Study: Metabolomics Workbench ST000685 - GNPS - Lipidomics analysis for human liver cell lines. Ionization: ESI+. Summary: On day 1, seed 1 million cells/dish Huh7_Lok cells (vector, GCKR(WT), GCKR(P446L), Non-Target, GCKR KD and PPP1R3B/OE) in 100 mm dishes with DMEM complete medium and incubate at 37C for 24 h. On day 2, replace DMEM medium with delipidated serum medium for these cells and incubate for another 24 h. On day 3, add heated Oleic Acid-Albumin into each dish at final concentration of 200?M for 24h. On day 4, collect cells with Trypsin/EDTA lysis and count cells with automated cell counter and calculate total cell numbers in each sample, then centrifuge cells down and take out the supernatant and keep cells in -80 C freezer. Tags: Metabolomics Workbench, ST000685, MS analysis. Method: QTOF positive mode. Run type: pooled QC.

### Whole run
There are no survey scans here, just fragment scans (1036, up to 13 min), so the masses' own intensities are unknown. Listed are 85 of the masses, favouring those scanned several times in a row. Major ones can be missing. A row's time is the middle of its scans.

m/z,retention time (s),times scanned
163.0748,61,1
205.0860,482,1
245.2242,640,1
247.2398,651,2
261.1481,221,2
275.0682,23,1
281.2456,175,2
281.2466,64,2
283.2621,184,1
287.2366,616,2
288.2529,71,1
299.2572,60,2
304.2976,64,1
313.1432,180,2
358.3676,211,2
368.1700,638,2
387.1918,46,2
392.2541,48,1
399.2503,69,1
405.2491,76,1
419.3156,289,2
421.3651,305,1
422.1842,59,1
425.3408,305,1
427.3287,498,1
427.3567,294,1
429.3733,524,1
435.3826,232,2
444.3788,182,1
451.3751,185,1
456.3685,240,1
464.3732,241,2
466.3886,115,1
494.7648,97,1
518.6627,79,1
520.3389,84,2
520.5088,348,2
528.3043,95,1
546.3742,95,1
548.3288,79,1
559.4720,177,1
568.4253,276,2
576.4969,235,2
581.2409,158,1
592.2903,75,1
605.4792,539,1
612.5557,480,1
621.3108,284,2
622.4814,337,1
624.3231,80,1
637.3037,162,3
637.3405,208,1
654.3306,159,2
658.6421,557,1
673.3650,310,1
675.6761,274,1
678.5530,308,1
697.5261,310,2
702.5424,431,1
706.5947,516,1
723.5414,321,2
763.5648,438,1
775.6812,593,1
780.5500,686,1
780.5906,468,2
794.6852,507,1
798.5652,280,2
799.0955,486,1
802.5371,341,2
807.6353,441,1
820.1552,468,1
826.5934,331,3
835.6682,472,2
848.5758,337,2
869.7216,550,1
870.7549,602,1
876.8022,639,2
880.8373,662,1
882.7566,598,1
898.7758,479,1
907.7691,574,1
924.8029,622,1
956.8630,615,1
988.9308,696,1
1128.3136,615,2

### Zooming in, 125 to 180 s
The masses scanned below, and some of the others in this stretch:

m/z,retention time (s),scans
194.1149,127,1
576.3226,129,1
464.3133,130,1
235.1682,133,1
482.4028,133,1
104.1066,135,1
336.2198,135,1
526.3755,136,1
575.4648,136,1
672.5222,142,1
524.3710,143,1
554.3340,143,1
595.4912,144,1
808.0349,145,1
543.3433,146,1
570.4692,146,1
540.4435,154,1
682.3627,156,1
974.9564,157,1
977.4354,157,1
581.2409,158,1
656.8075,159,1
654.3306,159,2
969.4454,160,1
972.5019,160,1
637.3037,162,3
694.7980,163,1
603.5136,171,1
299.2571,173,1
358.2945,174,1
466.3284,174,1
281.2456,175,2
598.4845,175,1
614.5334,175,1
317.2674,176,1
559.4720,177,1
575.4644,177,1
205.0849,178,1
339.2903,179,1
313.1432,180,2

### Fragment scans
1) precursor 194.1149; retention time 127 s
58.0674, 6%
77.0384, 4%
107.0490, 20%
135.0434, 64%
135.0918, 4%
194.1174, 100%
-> Ion formula C11H16NO2+; adduct and structure open. (p = 0.92).
Peaks:
  77.0384 C6H5+
  107.0490 C7H7O+ (loss of C4H9NO)
  135.0434 C8H7O2+ (loss of C3H9N)
  194.1174 precursor

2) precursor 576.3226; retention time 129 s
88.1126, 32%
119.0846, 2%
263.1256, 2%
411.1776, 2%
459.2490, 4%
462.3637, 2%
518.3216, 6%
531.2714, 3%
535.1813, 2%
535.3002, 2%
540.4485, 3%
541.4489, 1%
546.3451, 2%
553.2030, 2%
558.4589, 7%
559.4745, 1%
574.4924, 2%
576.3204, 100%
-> Low-mass fragments fit 119.0846 C9H11+, 88.1126 C5H14N+.

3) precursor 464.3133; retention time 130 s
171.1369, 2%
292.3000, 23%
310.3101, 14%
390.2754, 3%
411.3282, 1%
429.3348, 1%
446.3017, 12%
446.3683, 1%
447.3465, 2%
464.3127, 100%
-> [M+H]+ of LPE O-18:2, C23H46NO6P. (p = 0.94).
Peaks:
  171.1369 C10H19O2+
  292.3000 C20H38N+
  310.3101 C20H40NO+
  390.2754 C20H41NO4P+ (loss of C3H6O2)
  446.3017 C23H45NO5P+ (loss of H2O)
  464.3127 precursor

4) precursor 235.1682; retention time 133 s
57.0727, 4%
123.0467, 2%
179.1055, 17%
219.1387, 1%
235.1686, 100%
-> Tentatively 3,5-Ditert-butyl-4-hydroxybenzaldehyde, CC(C)(C)c1cc(C=O)cc(C(C)(C)C)c1O or a related isomer (C15H22O2, [M+H]+). (p = 0.58).
Peaks:
  179.1055 C11H15O2+ (loss of C4H8)
  219.1387 C14H19O2+ (loss of CH4)
  235.1686 precursor
Structure candidates for C15H22O2 [M+H]+, most likely first:
  3,5-Ditert-butyl-4-hydroxybenzaldehyde, CC(C)(C)c1cc(C=O)cc(C(C)(C)C)c1O, p=0.44
  3,5-Di-tert-butylsalicylaldehyde, CC(C)(C)c1cc(C=O)c(O)c(C(C)(C)C)c1, p=0.06
  other, p=0.50

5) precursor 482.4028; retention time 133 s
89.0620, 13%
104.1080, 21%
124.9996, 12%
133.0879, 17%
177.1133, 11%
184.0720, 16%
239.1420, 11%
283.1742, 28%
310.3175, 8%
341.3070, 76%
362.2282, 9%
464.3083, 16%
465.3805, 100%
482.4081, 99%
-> Likely formula C25H52O7 ([M+NH4]+, ion C25H56NO7+).

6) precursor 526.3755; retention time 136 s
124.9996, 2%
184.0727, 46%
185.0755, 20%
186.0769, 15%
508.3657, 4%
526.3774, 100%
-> Tentative composition C26H55NO7P+. The selected precursor is its M+2 isotope peak. (p = 0.67)

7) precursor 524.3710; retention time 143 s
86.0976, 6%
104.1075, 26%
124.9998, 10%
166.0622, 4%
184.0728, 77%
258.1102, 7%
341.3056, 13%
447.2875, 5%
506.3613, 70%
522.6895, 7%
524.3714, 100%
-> Lipid: LPC 18:0 (C26H54NO7P, [M+H]+).
Peaks:
  104.1075 C5H14NO+
  124.9998 C2H6O4P+
  166.0622 C5H13NO3P+
  184.0728 C5H15NO4P+
  341.3056 C21H41O3+
  447.2875 C23H44O6P+
  506.3613 C26H53NO6P+ (loss of H2O)
  524.3714 precursor

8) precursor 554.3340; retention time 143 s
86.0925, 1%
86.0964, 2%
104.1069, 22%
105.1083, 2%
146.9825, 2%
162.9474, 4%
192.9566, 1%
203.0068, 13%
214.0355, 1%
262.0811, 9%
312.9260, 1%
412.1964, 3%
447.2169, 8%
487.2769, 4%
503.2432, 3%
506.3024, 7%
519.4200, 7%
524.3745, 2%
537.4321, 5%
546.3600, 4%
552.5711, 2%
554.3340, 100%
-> Low-mass fragments fit 104.1069 C5H14NO+, 86.0964 C5H12N+. Commonly read as 104.1069 (choline), though other structures fit.

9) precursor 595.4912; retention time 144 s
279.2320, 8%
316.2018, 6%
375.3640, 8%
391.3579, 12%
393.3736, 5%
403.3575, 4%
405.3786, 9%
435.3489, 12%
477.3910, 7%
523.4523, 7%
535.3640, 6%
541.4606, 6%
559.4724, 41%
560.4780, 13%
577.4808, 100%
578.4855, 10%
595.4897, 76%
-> Likely formula C36H66O6 ([M+H]+, ion C36H67O6+). (p = 0.85).
Peaks:
  279.2320 C18H31O2+
  391.3579 C26H47O2+
  393.3736 C26H49O2+
  403.3575 C27H47O2+
  477.3910 C30H53O4+
  523.4523 C36H59O2+
  541.4606 C36H61O3+ (loss of 3 H2O)
  559.4724 C36H63O4+ (loss of 2 H2O)
  577.4808 C36H65O5+ (loss of H2O)
  595.4897 precursor

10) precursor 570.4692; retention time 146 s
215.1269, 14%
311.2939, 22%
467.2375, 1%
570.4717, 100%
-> Candidate ion formulas, none certain: C33H64NO6+, score 0.19.

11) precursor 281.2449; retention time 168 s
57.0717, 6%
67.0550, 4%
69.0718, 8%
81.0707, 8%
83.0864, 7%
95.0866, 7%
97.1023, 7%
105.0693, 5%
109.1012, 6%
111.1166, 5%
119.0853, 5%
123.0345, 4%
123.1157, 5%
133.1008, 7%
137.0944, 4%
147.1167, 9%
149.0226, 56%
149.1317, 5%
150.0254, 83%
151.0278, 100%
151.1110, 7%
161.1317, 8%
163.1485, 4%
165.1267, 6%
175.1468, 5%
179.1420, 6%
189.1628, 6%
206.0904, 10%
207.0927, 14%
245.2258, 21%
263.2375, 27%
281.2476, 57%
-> Low-mass fragments fit 149.1317 C11H17+, 81.0707 C6H9+.

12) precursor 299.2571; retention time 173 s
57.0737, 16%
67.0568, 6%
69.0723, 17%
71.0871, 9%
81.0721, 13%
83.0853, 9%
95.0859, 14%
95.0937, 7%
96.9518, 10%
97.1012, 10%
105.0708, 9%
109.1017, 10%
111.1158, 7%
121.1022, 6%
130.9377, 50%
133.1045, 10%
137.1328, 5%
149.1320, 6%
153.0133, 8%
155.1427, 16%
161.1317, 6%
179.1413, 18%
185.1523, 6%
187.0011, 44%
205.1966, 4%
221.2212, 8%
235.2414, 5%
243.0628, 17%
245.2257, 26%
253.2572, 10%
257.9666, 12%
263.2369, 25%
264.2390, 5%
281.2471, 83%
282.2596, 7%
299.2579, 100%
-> Tentative composition C18H35O3+. A better scan would help confirm this.

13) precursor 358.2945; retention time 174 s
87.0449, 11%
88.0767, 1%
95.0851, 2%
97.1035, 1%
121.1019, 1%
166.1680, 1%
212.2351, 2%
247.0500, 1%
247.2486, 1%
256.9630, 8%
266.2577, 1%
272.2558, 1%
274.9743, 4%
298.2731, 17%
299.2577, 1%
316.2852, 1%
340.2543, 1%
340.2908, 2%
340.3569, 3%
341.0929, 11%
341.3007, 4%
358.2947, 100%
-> Tentative composition C20H40NO4+. Another ion of the same compound would help confirm this.

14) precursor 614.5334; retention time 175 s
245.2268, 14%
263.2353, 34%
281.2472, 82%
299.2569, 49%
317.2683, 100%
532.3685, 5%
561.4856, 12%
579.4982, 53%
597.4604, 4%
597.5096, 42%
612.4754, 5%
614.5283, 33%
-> Likely formula C36H68O6 ([M+NH4]+, ion C36H72NO6+). (p = 0.89).
Peaks:
  245.2268 C18H29+
  263.2353 C18H31O+
  281.2472 C18H33O2+
  299.2569 C18H35O3+
  317.2683 C18H37O4+
  561.4856 C36H65O4+ (loss of 2 H2O + NH3)
  579.4982 C36H67O5+ (loss of H2O + NH3)
  597.5096 C36H69O6+ (loss of NH3)
  614.5283 precursor

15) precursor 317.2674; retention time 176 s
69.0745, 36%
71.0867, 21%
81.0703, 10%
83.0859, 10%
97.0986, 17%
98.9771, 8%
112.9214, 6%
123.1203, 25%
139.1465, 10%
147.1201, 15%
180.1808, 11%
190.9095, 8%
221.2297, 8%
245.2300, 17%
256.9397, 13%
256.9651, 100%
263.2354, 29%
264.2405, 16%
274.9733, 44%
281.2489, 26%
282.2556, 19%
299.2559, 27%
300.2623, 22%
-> Tentative composition C18H37O4+.

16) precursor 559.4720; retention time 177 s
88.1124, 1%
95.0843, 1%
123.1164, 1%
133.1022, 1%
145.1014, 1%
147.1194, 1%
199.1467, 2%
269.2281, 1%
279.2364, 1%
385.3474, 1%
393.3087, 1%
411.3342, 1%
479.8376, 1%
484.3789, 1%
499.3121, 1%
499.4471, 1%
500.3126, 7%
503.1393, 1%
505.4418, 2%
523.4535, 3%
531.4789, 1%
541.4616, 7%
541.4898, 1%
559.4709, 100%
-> Tentative composition C36H63O4+.

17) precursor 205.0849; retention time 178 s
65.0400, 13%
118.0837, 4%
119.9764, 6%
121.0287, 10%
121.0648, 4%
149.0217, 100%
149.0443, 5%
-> Tentative composition C12H13O3+. A better scan would help confirm this. Much of the strong signal is not assigned to this ion.

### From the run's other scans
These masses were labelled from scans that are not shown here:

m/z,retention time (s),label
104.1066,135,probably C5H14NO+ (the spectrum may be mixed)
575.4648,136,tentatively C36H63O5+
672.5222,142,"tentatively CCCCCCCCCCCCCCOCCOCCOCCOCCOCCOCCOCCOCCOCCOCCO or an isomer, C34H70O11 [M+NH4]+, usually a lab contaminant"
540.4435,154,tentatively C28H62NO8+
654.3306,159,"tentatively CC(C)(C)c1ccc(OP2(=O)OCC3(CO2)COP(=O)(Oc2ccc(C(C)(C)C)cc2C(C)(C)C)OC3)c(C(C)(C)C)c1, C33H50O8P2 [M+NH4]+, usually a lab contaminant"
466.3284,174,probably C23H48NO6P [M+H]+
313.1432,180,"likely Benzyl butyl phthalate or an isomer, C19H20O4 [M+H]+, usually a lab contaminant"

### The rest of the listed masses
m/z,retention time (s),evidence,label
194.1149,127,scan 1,C11H16NO2+
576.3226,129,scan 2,unassigned
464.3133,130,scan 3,"LPE O-18:2, C23H46NO6P [M+H]+"
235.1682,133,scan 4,"tentatively 3,5-Ditert-butyl-4-hydroxybenzaldehyde or an isomer, C15H22O2 [M+H]+, usually a lab contaminant"
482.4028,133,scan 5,probably C25H52O7 [M+NH4]+
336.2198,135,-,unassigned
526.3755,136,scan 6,perhaps an isotope peak of C26H55NO7P+
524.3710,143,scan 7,"LPC 18:0, C26H54NO7P [M+H]+"
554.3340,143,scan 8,unassigned
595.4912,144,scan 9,probably C36H66O6 [M+H]+
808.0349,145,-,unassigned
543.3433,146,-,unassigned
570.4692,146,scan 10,unassigned
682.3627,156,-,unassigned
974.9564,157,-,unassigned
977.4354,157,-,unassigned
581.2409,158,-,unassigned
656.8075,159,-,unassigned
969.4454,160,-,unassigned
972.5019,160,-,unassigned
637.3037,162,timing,"probably [M+H]+ of the molecule that gives 654.3306 (C33H50O8P2), usually a lab contaminant"
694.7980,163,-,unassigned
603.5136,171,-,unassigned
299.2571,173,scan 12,tentatively C18H35O3+
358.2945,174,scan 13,tentatively C20H40NO4+
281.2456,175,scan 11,unassigned
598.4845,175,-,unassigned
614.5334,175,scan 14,probably C36H68O6 [M+NH4]+
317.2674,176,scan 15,tentatively C18H37O4+
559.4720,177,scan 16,tentatively C36H63O4+
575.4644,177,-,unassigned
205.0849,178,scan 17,tentatively C12H13O3+ (the spectrum may be mixed)
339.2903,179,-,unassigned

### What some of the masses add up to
- At 159 s, 2 masses probably come from one molecule, tentatively CC(C)(C)c1ccc(OP2(=O)OCC3(CO2)COP(=O)(Oc2ccc(C(C)(C)C)cc2C(C)(C)C)OC3)c(C(C)(C)C)c1 (C33H50O8P2), usually a lab contaminant: 654.3306 [M+NH4]+ and 637.3037 [M+H]+.